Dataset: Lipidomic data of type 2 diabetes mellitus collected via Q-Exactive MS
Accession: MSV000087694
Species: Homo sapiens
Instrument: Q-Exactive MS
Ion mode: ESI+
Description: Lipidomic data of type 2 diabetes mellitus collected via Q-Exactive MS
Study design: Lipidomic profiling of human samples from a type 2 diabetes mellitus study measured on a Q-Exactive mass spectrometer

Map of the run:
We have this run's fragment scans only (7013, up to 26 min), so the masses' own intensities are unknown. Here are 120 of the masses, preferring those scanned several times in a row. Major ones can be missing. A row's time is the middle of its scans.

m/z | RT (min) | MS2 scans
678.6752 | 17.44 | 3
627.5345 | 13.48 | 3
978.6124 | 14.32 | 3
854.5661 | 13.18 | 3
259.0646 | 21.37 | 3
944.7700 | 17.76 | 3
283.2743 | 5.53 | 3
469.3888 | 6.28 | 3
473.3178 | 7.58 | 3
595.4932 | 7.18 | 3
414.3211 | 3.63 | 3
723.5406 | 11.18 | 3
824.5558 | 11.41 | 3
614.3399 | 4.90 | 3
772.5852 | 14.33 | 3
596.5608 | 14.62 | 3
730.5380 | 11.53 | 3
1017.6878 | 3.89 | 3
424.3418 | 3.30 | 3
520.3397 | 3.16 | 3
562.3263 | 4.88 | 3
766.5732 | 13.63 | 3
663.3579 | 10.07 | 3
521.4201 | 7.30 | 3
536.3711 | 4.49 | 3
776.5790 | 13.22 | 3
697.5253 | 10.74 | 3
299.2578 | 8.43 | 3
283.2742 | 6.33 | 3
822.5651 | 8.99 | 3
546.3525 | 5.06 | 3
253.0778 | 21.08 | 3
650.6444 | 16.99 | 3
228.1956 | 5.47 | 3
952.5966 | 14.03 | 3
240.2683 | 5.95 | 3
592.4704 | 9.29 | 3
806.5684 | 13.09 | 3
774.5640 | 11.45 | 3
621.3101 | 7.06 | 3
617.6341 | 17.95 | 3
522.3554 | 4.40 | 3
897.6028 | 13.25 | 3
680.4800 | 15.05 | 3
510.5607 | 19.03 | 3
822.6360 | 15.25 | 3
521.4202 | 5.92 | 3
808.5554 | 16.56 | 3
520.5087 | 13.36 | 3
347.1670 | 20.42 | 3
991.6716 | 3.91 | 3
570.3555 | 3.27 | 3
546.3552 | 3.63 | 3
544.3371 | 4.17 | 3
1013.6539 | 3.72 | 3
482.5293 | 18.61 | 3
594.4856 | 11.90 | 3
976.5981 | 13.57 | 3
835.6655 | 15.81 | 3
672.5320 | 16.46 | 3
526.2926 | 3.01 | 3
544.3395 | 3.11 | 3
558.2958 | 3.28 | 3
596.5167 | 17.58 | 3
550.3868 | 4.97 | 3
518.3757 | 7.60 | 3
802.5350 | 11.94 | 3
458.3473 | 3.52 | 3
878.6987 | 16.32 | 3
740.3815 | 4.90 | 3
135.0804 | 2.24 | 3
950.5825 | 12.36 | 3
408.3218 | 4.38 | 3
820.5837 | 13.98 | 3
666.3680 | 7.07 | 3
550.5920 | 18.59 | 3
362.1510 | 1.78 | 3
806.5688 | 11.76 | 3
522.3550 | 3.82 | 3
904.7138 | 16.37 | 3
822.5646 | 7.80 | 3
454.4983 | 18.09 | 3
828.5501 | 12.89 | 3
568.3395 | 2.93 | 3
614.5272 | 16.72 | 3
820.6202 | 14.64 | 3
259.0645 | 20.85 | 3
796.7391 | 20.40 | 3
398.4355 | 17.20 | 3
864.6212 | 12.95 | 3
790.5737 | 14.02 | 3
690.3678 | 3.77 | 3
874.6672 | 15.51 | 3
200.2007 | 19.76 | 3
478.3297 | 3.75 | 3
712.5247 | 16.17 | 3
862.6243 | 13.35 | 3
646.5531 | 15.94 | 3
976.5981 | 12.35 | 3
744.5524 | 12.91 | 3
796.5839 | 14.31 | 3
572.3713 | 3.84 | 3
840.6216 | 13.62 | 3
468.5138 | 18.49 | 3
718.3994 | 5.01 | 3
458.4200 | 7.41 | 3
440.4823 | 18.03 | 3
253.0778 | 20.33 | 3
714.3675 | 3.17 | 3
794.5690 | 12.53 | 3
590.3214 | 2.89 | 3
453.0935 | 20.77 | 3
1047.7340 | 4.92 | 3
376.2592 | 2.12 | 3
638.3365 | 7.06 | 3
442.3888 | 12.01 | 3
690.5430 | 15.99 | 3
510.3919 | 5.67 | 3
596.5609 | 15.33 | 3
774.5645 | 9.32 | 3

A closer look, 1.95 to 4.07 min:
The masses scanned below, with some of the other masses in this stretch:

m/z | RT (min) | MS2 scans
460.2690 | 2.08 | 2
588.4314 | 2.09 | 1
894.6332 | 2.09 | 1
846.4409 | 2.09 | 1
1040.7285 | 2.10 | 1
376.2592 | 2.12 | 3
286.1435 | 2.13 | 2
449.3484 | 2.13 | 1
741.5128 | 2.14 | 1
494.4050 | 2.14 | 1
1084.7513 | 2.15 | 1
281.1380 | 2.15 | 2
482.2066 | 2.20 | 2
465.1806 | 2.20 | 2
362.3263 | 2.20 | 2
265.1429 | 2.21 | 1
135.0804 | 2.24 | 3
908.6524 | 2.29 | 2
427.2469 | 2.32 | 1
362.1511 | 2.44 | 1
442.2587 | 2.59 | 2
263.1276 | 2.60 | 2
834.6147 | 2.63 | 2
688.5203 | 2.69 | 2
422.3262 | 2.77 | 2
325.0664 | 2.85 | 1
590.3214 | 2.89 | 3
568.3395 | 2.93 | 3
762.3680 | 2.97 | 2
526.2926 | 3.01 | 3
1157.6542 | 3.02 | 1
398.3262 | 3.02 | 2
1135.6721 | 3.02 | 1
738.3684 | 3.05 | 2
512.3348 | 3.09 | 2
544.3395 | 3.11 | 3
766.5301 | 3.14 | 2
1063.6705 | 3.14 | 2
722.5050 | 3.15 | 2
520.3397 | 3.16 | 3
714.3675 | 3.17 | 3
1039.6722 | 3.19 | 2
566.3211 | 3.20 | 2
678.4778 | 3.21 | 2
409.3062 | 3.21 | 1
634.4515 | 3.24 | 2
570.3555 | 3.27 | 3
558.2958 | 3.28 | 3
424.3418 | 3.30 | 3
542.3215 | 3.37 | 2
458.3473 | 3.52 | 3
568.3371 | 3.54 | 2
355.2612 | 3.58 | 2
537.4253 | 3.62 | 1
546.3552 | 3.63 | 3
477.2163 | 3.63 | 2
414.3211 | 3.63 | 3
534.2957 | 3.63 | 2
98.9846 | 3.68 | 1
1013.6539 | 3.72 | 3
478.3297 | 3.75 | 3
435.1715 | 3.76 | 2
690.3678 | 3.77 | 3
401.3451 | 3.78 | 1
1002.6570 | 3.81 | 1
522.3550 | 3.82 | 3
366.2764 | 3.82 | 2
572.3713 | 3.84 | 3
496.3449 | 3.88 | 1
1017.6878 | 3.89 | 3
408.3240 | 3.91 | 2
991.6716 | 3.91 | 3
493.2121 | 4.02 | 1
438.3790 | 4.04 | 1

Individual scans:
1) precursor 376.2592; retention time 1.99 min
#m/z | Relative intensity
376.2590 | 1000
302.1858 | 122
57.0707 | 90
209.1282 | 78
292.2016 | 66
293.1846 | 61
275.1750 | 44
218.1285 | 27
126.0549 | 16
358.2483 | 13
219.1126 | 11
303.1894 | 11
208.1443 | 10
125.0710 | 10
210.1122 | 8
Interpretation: The ion is C21H34N3O3+.

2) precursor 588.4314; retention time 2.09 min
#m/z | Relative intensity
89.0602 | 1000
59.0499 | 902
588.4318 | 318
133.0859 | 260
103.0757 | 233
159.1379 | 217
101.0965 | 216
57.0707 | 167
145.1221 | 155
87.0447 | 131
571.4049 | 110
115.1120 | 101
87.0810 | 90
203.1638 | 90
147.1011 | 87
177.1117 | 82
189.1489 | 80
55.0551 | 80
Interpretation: Ion C28H62NO11+, likely [M+NH4]+ of C28H58O11; structure open. (p = 0.81). Class: Organooxygen compounds.
Peak formulas, by exact mass:
- m/z 55.0551 C4H7+
- m/z 57.0707 C4H9+
- m/z 59.0499 C3H7O+
- m/z 87.0447 C4H7O2+
- m/z 87.0810 C5H11O+
- m/z 89.0602 C4H9O2+
- m/z 101.0965 C6H13O+
- m/z 103.0757 C5H11O2+
- m/z 115.1120 C7H15O+
- m/z 133.0859 C6H13O3+
- m/z 145.1221 C8H17O2+
- m/z 147.1011 C7H15O3+
- m/z 159.1379 C9H19O2+
- m/z 177.1117 C8H17O4+
- m/z 189.1489 C10H21O3+
- m/z 203.1638 C11H23O3+
- m/z 588.4318 precursor
Chance of each structure for C28H58O11 [M+NH4]+:
- 0.22 CCCCOCCOCCOCCOCCOCCOCCOCCOCCOCCOCCOCCCC
- 0.78 none of these

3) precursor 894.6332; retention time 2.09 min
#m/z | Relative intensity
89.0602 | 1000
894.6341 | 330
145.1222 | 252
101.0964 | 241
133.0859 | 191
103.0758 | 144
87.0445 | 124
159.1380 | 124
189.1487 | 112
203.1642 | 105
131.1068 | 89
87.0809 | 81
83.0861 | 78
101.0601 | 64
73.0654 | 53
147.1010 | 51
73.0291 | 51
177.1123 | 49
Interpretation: Best ion formula, uncertain: C43H92NO17+. (p = 0.57).
Peak formulas, by exact mass:
- m/z 73.0291 C3H5O2+
- m/z 73.0654 C4H9O+
- m/z 83.0861 C6H11+
- m/z 87.0445 C4H7O2+
- m/z 87.0809 C5H11O+
- m/z 89.0602 C4H9O2+
- m/z 101.0601 C5H9O2+
- m/z 101.0964 C6H13O+
- m/z 103.0758 C5H11O2+
- m/z 131.1068 C7H15O2+
- m/z 133.0859 C6H13O3+
- m/z 145.1222 C8H17O2+
- m/z 159.1380 C9H19O2+
- m/z 177.1123 C8H17O4+
- m/z 189.1487 C10H21O3+
- m/z 203.1642 C11H23O3+
- m/z 894.6341 precursor

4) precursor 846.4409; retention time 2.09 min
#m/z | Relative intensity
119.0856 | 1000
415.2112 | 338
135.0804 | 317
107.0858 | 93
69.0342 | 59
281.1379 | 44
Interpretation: Best ion formula, uncertain: C48H64NO12+. Another ion of the same compound would help confirm this. (p = 0.74).
Peak formulas, by exact mass:
- m/z 69.0342 C4H5O+
- m/z 107.0858 C8H11+
- m/z 119.0856 C9H11+
- m/z 135.0804 C9H11O+

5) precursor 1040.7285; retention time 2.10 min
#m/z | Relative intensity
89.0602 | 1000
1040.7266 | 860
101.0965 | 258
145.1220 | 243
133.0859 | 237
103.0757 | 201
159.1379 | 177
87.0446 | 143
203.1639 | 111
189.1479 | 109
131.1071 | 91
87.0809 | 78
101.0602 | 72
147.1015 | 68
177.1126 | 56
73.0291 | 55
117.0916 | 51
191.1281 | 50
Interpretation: Fragments with one fitting formula: 147.1015 C7H15O3+, 133.0859 C6H13O3+, 131.1071 C7H15O2+, 117.0916 C6H13O2+, 103.0757 C5H11O2+, 101.0965 C6H13O+, 101.0602 C5H9O2+, 89.0602 C4H9O2+, 87.0809 C5H11O+, 87.0446 C4H7O2+, 73.0291 C3H5O2+.

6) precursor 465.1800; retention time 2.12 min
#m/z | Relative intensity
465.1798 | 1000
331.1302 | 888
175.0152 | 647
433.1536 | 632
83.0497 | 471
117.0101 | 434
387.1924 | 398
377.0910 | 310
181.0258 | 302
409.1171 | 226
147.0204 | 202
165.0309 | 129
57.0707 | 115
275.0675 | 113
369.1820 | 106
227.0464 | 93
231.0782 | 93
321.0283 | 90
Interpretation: Best ion formula, uncertain: C20H35O8P2+. Another ion of the same compound would help confirm this.

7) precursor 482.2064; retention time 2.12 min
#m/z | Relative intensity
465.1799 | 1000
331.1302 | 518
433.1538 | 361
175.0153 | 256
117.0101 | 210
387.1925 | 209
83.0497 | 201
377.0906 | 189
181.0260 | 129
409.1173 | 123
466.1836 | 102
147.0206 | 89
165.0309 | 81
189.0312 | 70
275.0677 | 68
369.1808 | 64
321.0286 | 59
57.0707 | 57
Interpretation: Best ion formula, uncertain: C20H38NO8P2+.

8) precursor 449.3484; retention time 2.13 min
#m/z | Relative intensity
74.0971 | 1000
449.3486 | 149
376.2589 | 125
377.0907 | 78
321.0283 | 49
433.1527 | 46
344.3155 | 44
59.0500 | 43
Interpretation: Fragments with one fitting formula: 74.0971 C4H12N+. Tentative formulas, best first: C25H45N4O3+, score 0.23.

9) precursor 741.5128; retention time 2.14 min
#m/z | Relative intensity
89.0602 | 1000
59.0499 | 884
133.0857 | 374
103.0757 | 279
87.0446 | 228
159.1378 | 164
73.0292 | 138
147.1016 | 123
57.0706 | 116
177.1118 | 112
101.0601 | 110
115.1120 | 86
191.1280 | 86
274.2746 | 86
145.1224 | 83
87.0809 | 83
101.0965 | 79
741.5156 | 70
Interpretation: Fragments with one fitting formula: 147.1016 C7H15O3+, 145.1224 C8H17O2+, 115.1120 C7H15O+, 103.0757 C5H11O2+, 101.0965 C6H13O+, 101.0601 C5H9O2+, 89.0602 C4H9O2+, 87.0809 C5H11O+, 87.0446 C4H7O2+.

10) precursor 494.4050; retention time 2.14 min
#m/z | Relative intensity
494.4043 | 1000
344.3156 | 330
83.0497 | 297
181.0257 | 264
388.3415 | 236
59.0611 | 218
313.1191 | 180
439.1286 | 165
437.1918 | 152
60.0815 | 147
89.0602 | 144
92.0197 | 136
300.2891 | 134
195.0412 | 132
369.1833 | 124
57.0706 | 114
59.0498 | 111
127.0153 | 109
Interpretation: Best ion formula, uncertain: C26H56NO7+.

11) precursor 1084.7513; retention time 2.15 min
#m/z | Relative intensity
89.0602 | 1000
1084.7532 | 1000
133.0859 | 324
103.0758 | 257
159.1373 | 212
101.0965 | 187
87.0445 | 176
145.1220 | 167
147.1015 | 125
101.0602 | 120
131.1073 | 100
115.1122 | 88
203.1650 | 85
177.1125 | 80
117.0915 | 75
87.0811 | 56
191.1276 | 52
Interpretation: Fragments with one fitting formula: 147.1015 C7H15O3+, 133.0859 C6H13O3+, 131.1073 C7H15O2+, 117.0915 C6H13O2+, 115.1122 C7H15O+, 103.0758 C5H11O2+, 101.0965 C6H13O+, 101.0602 C5H9O2+, 89.0602 C4H9O2+, 87.0811 C5H11O+, 87.0445 C4H7O2+.

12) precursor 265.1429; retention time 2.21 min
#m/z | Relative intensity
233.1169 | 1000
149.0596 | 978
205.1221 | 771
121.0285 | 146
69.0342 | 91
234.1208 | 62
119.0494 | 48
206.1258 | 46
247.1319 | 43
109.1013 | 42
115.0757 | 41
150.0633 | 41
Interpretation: Ion C15H21O4+, likely [M+H]+ of C15H20O4; structure open. (p = 0.99). Class: Organooxygen compounds.
Peak formulas, by exact mass:
- m/z 69.0342 C4H5O+
- m/z 109.1013 C8H13+
- m/z 115.0757 C6H11O2+
- m/z 119.0494 C8H7O+
- m/z 121.0285 C7H5O2+
- m/z 149.0596 C9H9O2+
- m/z 205.1221 C13H17O2+ loss of C2H4O2
Chance of each structure for C15H20O4 [M+H]+:
- 0.44 methyl 6-(4-ethoxyphenyl)-6-oxohexanoate, CCOc1ccc(C(=O)CCCCC(=O)OC)cc1
- 0.56 none of these

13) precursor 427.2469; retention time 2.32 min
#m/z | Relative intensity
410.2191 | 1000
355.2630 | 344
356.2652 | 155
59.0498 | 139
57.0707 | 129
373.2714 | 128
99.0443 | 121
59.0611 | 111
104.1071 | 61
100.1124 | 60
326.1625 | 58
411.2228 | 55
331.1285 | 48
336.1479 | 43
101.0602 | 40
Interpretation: Fragments with one fitting formula: 104.1071 C5H14NO+, 100.1124 C6H14N+, 99.0443 C5H7O2+, 59.0498 C3H7O+.

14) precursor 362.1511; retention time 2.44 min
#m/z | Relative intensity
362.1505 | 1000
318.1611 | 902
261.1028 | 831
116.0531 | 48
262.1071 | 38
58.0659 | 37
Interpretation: The ion is C18H21FN3O4+.

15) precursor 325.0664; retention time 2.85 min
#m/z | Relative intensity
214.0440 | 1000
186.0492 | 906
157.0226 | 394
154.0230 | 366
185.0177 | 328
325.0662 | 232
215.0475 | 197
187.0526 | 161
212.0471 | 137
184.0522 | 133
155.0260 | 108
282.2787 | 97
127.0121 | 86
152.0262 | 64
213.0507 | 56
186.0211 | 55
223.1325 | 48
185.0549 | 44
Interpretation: Tentative formulas, best first: C13H13N2O8+, score 0.60. If right, neutral C13H12N2O8, [M+H]+.

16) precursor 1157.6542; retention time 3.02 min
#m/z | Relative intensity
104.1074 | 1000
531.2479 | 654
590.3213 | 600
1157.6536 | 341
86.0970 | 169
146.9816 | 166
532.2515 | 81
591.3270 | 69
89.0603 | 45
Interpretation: Best ion formula, uncertain: C60H100N2NaO14P2+. (p = 0.82).
Peak formulas, by exact mass:
- m/z 86.0970 C5H12N+
- m/z 104.1074 C5H14NO+
- m/z 146.9816 C2H5NaO4P+
- m/z 1157.6536 precursor

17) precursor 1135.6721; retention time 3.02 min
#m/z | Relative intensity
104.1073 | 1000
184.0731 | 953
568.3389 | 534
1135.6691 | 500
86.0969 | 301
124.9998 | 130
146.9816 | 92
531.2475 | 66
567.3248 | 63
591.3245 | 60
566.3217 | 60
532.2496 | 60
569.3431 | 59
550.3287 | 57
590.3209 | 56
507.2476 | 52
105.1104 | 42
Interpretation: Best ion formula, uncertain: C60H101N2O14P2+. (p = 0.81). Class: Glycerophospholipids.
Peak formulas, by exact mass:
- m/z 86.0969 C5H12N+
- m/z 104.1073 C5H14NO+
- m/z 124.9998 C2H6O4P+
- m/z 184.0731 C5H15NO4P+
- m/z 1135.6691 precursor

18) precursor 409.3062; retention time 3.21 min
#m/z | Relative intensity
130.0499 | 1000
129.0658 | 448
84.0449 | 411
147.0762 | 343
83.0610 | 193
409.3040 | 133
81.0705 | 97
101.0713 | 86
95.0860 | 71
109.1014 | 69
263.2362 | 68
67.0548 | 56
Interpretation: A weak lead: FA 18:2 amide of glutamine, C23H40N2O4, [M+H]+. (p = 0.55).
Peak formulas, by exact mass:
- m/z 67.0548 C5H7+
- m/z 81.0705 C6H9+
- m/z 83.0610 C4H7N2+
- m/z 84.0449 C4H6NO+
- m/z 95.0860 C7H11+
- m/z 101.0713 C4H9N2O+
- m/z 109.1014 C8H13+
- m/z 129.0658 C5H9N2O2+
- m/z 130.0499 C5H8NO3+
- m/z 147.0762 C5H11N2O3+
- m/z 409.3040 precursor

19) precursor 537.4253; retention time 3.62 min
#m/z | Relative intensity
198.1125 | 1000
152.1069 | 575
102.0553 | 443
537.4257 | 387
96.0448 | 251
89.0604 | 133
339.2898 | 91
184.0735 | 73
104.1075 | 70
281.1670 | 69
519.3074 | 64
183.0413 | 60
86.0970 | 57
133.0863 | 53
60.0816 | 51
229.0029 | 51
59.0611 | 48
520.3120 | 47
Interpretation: Tentative formulas, best first: C31H57N2O5+, score 0.67. If C31H57N2O5+: fragment formulas: 339.2898 C21H39O3+, 198.1125 C10H16NO3+, 183.0413 C7H7N2O4+, 152.1069 C9H14NO+, 104.1075 C5H14NO+, 102.0553 C4H8NO2+, 96.0448 C5H6NO+, 86.0970 C5H12N+, 60.0816 C3H10N+, 59.0611 C2H7N2+.

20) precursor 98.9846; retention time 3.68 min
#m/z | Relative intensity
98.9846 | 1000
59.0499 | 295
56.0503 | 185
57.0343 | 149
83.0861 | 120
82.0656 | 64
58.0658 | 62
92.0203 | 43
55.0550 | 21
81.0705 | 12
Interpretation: Unassigned.

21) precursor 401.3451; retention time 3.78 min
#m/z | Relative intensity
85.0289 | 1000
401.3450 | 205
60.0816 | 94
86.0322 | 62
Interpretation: Best ion formula, uncertain: C23H46NO4+. (p = 0.88) Class: Fatty Acyls. What was isolated is the M+1 isotope of that ion.

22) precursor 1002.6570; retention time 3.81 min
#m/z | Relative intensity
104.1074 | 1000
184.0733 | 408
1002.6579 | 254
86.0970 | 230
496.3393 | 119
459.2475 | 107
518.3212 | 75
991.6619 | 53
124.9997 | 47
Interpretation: Fragments with one fitting formula: 104.1074 C5H14NO+, 86.0970 C5H12N+.

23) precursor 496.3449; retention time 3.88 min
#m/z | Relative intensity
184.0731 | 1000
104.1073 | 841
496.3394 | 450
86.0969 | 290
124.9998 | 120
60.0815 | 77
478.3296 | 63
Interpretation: Fragments with one fitting formula: 104.1073 C5H14NO+, 86.0969 C5H12N+. Tentative formulas, best first: C28H50NO4S+, score 0.47.

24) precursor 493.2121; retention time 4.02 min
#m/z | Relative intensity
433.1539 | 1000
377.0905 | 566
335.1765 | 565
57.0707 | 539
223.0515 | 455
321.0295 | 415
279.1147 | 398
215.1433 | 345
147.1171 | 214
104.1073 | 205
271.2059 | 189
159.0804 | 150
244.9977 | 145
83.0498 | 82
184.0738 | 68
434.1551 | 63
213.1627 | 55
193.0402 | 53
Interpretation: Fragments with one fitting formula: 147.1171 C11H15+, 104.1073 C5H14NO+, 83.0498 C5H7O+.

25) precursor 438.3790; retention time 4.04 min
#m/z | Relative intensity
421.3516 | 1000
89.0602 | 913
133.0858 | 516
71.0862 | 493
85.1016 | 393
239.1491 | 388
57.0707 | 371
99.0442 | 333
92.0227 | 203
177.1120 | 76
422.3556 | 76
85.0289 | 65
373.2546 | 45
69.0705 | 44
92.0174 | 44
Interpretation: Ion C23H52NO6+, likely [M+NH4]+ of C23H48O6; structure open. (p = 0.96). Class: Organooxygen compounds.
Peak formulas, by exact mass:
- m/z 57.0707 C4H9+
- m/z 69.0705 C5H9+
- m/z 71.0862 C5H11+
- m/z 85.0289 C4H5O2+
- m/z 85.1016 C6H13+
- m/z 99.0442 C5H7O2+
- m/z 239.1491 C10H23O6+

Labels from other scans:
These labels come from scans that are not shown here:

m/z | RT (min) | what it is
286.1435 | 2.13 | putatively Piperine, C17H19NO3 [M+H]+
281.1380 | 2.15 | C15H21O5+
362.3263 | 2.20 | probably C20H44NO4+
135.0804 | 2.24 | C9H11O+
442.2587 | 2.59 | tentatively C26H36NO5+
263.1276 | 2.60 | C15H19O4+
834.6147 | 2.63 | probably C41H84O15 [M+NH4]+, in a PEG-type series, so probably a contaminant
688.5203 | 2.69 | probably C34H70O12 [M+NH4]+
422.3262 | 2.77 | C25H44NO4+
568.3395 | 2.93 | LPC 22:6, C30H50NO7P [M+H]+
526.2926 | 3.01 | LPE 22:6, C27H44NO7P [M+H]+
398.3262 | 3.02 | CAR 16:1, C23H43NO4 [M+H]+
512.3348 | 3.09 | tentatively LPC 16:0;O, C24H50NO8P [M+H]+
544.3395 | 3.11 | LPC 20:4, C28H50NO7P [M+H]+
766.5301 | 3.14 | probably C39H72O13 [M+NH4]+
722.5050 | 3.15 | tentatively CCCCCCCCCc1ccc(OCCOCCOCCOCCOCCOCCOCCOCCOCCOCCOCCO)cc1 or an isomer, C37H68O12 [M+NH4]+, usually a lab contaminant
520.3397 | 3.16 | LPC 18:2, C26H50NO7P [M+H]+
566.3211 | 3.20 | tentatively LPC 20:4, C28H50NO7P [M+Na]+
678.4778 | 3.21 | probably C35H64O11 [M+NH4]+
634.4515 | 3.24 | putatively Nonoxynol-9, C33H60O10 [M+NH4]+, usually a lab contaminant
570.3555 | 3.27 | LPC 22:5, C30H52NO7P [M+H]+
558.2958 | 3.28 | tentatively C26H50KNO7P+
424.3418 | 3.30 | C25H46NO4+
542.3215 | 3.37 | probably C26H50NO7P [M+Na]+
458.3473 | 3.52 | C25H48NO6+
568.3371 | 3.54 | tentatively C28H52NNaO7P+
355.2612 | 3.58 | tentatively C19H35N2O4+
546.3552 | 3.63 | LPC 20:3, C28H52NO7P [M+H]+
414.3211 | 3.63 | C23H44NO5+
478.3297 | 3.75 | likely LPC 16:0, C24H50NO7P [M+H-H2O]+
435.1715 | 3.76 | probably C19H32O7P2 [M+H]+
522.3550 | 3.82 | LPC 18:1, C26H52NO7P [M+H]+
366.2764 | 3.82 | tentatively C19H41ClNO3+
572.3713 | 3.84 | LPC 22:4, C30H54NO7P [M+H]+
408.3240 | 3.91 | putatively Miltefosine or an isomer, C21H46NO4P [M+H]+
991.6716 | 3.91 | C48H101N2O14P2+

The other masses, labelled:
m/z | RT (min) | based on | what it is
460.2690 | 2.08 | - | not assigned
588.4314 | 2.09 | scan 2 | probably C28H58O11 [M+NH4]+
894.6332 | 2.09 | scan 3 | tentatively C43H92NO17+
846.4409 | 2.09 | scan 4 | tentatively C48H64NO12+
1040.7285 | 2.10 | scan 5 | not assigned
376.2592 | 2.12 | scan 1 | probably C21H34N3O3+
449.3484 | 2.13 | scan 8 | not assigned
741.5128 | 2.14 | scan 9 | not assigned
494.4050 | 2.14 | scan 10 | tentatively C26H56NO7+
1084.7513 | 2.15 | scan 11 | not assigned
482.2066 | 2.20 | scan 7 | tentatively C20H38NO8P2+
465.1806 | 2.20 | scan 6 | tentatively C20H35O8P2+
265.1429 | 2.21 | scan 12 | probably C15H20O4 [M+H]+
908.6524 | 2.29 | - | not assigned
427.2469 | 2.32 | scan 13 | not assigned
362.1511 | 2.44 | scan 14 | probably C18H21FN3O4+
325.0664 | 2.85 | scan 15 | not assigned
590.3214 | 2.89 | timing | probably [M+Na]+ of the molecule that gives 568.3395 (LPC 22:6)
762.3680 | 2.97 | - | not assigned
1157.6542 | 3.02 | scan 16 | tentatively C60H100N2NaO14P2+
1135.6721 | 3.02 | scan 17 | tentatively C60H101N2O14P2+
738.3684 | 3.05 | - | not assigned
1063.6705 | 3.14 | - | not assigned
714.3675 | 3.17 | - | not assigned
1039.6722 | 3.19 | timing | probably [2M+H]+ of the molecule that gives 520.3397 (LPC 18:2)
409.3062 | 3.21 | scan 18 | tentatively FA 18:2 amide of glutamine, C23H40N2O4 [M+H]+
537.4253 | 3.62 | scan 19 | not assigned
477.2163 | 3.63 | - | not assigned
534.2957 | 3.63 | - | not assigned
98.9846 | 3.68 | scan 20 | not assigned
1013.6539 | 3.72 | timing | probably [2M+Na]+ of the molecule that gives 478.3297 (likely LPC 16:0)
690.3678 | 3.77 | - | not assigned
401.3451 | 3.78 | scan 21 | perhaps an isotope peak of C23H46NO4+
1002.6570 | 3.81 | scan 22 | not assigned
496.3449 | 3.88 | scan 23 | not assigned
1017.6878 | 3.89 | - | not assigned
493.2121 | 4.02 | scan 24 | not assigned
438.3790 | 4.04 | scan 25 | probably C23H48O6 [M+NH4]+

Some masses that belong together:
- At 2.93 min, 2 masses probably come from one molecule, LPC 22:6 (C30H50NO7P): 568.3395 [M+H]+ and 590.3214 [M+Na]+.
- At 3.16 min, 2 masses probably come from one molecule, LPC 18:2 (C26H50NO7P): 520.3397 [M+H]+ and 1039.6722 [2M+H]+.
- At 3.75 min, 2 masses probably come from one molecule, likely LPC 16:0 (C24H50NO7P): 478.3297 [M+H-H2O]+ and 1013.6539 [2M+Na]+.